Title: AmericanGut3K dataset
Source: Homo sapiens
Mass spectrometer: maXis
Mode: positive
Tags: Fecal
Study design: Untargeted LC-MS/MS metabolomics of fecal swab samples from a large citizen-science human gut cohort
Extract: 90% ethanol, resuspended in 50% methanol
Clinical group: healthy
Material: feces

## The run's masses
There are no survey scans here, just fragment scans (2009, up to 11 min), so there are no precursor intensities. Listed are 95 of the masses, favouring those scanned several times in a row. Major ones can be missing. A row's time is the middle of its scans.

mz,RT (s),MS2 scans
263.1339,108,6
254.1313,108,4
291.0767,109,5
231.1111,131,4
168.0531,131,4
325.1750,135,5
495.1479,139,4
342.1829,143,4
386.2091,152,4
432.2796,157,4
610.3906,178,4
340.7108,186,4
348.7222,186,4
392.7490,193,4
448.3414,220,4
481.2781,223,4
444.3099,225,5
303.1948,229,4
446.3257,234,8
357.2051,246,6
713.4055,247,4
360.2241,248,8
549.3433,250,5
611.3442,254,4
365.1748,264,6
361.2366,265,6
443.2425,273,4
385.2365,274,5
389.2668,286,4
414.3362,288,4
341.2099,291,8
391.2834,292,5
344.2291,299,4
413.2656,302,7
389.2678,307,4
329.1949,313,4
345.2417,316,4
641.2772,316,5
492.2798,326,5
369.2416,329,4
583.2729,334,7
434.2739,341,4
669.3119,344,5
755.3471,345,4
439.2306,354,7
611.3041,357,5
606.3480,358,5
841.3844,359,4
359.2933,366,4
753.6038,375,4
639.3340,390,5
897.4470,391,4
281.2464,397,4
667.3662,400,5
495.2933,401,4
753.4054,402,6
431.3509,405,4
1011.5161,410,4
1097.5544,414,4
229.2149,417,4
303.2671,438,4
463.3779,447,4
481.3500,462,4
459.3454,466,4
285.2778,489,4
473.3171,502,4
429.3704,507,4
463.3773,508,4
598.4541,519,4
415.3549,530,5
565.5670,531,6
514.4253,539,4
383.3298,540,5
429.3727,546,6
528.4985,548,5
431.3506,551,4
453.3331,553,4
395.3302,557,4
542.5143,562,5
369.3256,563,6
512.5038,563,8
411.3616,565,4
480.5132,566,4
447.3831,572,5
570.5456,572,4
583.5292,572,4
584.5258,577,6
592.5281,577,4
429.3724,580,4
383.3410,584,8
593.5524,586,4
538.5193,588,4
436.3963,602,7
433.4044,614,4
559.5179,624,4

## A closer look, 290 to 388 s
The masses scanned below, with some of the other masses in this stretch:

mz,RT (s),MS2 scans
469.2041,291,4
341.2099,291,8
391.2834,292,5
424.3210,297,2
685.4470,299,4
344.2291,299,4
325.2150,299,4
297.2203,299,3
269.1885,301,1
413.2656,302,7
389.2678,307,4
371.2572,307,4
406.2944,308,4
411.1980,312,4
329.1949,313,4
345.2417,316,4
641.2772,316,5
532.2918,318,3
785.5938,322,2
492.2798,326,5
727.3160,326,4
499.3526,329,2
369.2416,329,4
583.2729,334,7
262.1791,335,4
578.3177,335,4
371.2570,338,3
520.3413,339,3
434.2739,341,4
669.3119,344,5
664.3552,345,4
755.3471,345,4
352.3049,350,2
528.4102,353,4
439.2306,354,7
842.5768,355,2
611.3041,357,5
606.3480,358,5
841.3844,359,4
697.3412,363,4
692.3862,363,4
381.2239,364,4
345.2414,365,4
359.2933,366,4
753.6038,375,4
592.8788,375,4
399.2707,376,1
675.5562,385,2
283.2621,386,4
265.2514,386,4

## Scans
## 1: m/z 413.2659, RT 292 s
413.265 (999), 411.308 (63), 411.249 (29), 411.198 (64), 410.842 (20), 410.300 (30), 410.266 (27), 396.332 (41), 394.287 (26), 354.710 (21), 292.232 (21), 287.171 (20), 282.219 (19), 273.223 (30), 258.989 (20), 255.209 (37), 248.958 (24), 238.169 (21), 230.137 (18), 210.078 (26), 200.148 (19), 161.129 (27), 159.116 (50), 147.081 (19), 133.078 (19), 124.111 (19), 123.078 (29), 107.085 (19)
Ion formula probably C24H38NaO4+. A better scan would help confirm this.

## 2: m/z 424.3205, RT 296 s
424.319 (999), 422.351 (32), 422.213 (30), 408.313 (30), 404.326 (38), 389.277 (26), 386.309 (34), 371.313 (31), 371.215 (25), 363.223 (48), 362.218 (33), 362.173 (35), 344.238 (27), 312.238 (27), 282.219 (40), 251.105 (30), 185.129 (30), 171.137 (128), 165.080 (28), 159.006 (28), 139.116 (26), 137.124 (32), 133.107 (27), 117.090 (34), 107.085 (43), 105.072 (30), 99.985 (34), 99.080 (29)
Ion formula probably C28H42NO2+.

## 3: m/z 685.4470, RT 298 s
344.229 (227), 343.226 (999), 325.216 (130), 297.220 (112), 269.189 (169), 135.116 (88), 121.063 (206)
The ion is C44H61O6+. Class: Steroids and steroid derivatives.
Peak assignments:
121.063: C8H9O+
135.116: C10H15+
269.189: C19H25O+
297.220: C21H29O+
343.226: C22H31O3+

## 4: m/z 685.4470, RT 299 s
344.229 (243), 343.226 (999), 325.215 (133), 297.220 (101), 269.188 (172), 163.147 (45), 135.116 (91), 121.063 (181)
The ion is C44H61O6+.
Peak assignments:
121.063: C8H9O+
135.116: C10H15+
163.147: C12H19+
269.188: C19H25O+
297.220: C21H29O+
325.215: C22H29O2+
343.226: C22H31O3+

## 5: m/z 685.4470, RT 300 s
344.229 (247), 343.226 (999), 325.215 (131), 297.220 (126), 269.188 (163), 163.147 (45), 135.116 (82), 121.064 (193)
The ion is C44H61O6+. Class: Steroids and steroid derivatives.
Peak assignments:
121.064: C8H9O+
135.116: C10H15+
163.147: C12H19+
269.188: C19H25O+
297.220: C21H29O+
325.215: C22H29O2+
343.226: C22H31O3+

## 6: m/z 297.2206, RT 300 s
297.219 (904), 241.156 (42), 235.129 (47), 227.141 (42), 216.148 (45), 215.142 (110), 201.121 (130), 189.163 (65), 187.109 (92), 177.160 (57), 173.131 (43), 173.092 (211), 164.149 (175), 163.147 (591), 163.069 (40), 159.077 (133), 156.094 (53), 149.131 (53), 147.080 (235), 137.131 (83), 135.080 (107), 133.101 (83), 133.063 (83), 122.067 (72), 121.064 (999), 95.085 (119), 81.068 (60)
The ion is C21H29O+.
Peak assignments:
95.085: C7H11+
121.064: C8H9O+ loss of C13H20
133.063: C9H9O+ loss of C12H20
133.101: C10H13+ loss of C11H16O
135.080: C9H11O+ loss of C12H18
137.131: C10H17+ loss of C11H12O
147.080: C10H11O+ loss of C11H18
149.131: C11H17+ loss of C10H12O
163.147: C12H19+ loss of C9H10O
173.131: C13H17+ loss of C8H12O
187.109: C13H15O+ loss of C8H14
215.142: C15H19O+ loss of C6H10
227.141: C16H19O+ loss of C5H10
241.156: C17H21O+ loss of C4H8
297.219: C21H29O+ precursor
Structure candidates, most likely first:
CCC1(O)CCC2C3CCC4=CC(=O)C=CC4(C)C3CCC21C as [M+H-H2O]+ (11%)
CC=C1CCC2C3CCC4=CC(=O)C=CC4(C)C3CCC12C as [M+H]+ (7%)
17beta-Hydroxy-7alpha,17-dimethylandrosta-1,4-dien-3-one, CC1CC2=CC(=O)C=CC2(C)C2CCC3(C)C(CCC3(C)O)C12 as [M+H-H2O]+ (5%)
none of these (77%)

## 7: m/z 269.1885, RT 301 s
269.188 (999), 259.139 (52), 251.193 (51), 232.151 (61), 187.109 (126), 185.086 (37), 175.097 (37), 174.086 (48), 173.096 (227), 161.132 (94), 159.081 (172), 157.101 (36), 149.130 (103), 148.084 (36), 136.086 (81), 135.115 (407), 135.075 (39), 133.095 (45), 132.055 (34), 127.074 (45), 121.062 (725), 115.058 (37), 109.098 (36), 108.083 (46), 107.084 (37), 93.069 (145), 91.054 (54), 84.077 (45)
The ion is C19H25O+. A better scan would help confirm this.

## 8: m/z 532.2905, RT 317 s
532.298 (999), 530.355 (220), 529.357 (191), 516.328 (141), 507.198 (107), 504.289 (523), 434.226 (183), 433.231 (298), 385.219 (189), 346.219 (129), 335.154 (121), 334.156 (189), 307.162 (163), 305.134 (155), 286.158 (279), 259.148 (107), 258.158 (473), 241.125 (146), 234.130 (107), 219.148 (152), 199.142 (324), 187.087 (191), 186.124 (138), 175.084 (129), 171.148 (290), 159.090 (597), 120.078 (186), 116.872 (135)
Losses from the precursor: CO to 504.289. Fragments with one fitting formula: 171.148 C9H19N2O+, 159.090 C10H11N2+. Commonly read as 159.090 (tryptophan immonium), though other structures fit.

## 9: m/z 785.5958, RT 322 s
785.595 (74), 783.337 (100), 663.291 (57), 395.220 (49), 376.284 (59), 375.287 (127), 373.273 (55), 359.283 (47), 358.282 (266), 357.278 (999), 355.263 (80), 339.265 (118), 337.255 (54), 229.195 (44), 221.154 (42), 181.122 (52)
The ion is C48H81O8+.
Peak assignments:
181.122: C11H17O2+
337.255: C17H37O6+
339.265: C24H35O+
357.278: C24H37O2+
375.287: C24H39O3+
395.220: C25H31O4+

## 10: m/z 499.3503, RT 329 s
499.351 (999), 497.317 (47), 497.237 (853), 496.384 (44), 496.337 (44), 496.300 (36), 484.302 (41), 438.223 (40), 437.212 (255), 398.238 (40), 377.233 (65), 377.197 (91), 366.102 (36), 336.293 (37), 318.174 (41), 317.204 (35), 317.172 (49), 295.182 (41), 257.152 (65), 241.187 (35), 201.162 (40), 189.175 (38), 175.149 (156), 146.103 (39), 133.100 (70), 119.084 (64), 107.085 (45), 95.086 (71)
Fragments with one fitting formula: 133.100 C10H13+, 119.084 C9H11+, 107.085 C8H11+.

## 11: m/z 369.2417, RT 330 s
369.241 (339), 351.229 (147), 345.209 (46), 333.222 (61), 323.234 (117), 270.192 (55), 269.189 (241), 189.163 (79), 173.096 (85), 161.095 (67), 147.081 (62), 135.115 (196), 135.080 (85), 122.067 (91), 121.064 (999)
Ion C24H33O3+, likely [M+H]+ of C24H32O3; structure open.
Peak assignments:
121.064: C8H9O+
135.080: C9H11O+
135.115: C10H15+
161.095: C11H13O+
189.163: C14H21+ loss of C10H12O3
323.234: C23H31O+ loss of CH2O2
351.229: C24H31O2+ loss of H2O
369.241: C24H33O3+ precursor
Structure candidates for C24H32O3 [M+H]+, most likely first:
CC(C=CC(=O)O)C1CCC2C3CCC4=CC(=O)C=CC4(C)C3CCC12C (47%)
none of these (53%)

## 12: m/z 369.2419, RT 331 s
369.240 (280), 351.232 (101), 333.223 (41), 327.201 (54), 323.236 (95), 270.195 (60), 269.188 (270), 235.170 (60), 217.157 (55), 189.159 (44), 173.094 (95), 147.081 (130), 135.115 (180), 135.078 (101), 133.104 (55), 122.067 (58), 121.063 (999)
Ion C24H33O3+, likely [M+H]+ of C24H32O3; structure open.
Peak assignments:
121.063: C8H9O+
135.115: C10H15+
173.094: C12H13O+ loss of C12H20O2
217.157: C15H21O+ loss of C9H12O2
269.188: C19H25O+ loss of C5H8O2
369.240: C24H33O3+ precursor
Structure candidates for C24H32O3 [M+H]+, most likely first:
CC(C=CC(=O)O)C1CCC2C3CCC4=CC(=O)C=CC4(C)C3CCC12C (47%)
none of these (53%)

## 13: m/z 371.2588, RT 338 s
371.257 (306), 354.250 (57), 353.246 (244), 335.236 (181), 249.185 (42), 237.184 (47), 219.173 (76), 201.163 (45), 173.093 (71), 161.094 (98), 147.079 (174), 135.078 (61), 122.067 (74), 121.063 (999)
The ion is C24H35O3+.
Peak assignments:
121.063: C8H9O+
135.078: C9H11O+
147.079: C10H11O+
161.094: C11H13O+
201.163: C15H21+ loss of C9H14O3
219.173: C15H23O+ loss of C9H12O2
237.184: C15H25O2+ loss of C9H10O
335.236: C24H31O+ loss of 2 H2O
353.246: C24H33O2+ loss of H2O
371.257: C24H35O3+ precursor

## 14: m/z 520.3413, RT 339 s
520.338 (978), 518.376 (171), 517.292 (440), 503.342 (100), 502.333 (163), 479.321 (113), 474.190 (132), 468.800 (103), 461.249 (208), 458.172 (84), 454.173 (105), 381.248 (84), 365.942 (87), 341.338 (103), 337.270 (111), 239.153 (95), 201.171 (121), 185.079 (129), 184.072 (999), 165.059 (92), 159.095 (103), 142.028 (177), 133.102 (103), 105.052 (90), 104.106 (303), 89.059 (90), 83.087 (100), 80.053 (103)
Level 3: LPC 18:2 | C26H50NO7P | [M+H]+.
Peak assignments:
104.106: C5H14NO+
184.072: C5H15NO4P+
185.079: C9H13O4+
337.270: C21H37O3+ loss of C5H14NO4P
341.338: C22H45O2+ loss of C4H6NO5P
520.338: C26H51NO7P+ precursor

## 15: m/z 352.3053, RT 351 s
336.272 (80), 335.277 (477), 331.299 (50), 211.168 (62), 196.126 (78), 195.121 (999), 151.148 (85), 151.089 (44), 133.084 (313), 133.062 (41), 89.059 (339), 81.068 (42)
Ion C18H42NO5+, likely [M+NH4]+ of C18H38O5; structure open.
Peak assignments:
81.068: C6H9+
195.121: C8H19O5+ loss of C10H23N
335.277: C18H39O5+ loss of NH3
336.272: C17H38NO5+ loss of CH4
Structure candidates for C18H38O5 [M+NH4]+, most likely first:
2-[2-[2-(2-decoxyethoxy)ethoxy]ethoxy]ethanol, CCCCCCCCCCOCCOCCOCCOCCO (49%)
2-[2-[2-[2-(2-methylnonoxy)ethoxy]ethoxy]ethoxy]ethanol, CCCCCCCC(C)COCCOCCOCCOCCO (6%)
2-[2-[2-[2-(8-methylnonoxy)ethoxy]ethoxy]ethoxy]ethanol, CC(C)CCCCCCCOCCOCCOCCOCCO (6%)
2-[2-[2-[2-(2-propylheptoxy)ethoxy]ethoxy]ethoxy]ethanol, CCCCCC(CCC)COCCOCCOCCOCCO (4%)
none of these (35%)

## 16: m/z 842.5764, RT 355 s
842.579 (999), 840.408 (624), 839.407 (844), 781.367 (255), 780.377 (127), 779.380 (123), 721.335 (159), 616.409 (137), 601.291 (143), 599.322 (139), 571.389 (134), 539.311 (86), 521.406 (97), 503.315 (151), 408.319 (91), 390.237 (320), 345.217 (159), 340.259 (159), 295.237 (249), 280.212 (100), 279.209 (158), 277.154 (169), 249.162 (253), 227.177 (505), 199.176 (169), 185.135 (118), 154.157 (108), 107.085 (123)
Fragments with one fitting formula: 154.157 C10H20N+, 107.085 C8H11+.

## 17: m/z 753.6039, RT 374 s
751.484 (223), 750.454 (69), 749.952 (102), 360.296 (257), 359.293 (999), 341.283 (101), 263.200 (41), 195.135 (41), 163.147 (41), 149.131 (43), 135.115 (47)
The ion is C48H81O6+. Class: Steroids and steroid derivatives.
Peak assignments:
135.115: C10H15+
149.131: C11H17+
163.147: C12H19+
195.135: C12H19O2+
341.283: C24H37O+
359.293: C24H39O2+

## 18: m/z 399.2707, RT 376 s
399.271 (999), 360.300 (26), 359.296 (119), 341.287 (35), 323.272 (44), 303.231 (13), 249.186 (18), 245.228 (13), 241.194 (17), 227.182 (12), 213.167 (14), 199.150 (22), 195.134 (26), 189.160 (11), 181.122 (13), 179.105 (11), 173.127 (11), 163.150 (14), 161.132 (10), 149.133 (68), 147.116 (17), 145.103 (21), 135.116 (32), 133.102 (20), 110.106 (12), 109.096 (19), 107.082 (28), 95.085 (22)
Ion formula probably C20H40NaO6+. Another ion of the same compound would help confirm this.

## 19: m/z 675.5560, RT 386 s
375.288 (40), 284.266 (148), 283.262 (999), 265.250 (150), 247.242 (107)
Ion formula probably C42H75O6+. The call may need more than this one scan.
Peak assignments:
265.250: C18H33O+
283.262: C18H35O2+
375.288: C24H39O3+

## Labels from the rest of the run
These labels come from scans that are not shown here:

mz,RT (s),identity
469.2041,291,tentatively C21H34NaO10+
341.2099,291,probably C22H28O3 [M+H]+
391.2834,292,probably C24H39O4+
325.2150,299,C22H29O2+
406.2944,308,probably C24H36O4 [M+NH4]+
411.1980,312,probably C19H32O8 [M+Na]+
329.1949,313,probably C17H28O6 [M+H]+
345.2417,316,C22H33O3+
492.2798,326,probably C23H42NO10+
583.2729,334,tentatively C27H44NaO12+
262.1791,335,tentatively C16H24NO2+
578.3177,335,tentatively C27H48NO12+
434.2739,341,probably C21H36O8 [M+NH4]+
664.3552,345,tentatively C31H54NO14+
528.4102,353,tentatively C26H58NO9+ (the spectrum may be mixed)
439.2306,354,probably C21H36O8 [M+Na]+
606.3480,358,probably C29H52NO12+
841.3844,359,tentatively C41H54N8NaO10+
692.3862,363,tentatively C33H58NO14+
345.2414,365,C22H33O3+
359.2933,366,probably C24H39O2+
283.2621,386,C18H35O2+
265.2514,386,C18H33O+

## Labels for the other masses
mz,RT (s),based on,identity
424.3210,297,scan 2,tentatively C28H42NO2+
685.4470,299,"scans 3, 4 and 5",C44H61O6+
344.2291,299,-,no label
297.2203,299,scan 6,C21H29O+
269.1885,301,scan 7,probably C19H25O+
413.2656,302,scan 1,tentatively C24H38NaO4+
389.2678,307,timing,probably [M+H]+ of the molecule that gives 406.2944 (C24H36O4)
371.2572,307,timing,probably [M+H-H2O]+ of the molecule that gives 406.2944 (C24H36O4)
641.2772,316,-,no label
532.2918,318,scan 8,no label
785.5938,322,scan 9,C48H81O8+
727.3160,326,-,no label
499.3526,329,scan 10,no label
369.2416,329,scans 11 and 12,probably C24H32O3 [M+H]+
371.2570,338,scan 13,C24H35O3+
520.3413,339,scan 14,"LPC 18:2, C26H50NO7P [M+H]+"
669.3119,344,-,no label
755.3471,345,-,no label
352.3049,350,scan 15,probably C18H38O5 [M+NH4]+
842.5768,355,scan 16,no label
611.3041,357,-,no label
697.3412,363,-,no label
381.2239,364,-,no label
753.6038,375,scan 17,C48H81O6+
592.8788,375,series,"probably an ethoxylated polymer, in a series 44.026 Da apart in neutral mass"
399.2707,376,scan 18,tentatively C20H40NaO6+
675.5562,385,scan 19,tentatively C42H75O6+

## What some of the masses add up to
- At 308 s, 3 masses probably come from one molecule, C24H36O4: 406.2944 [M+NH4]+, 389.2678 [M+H]+ and 371.2572 [M+H-H2O]+.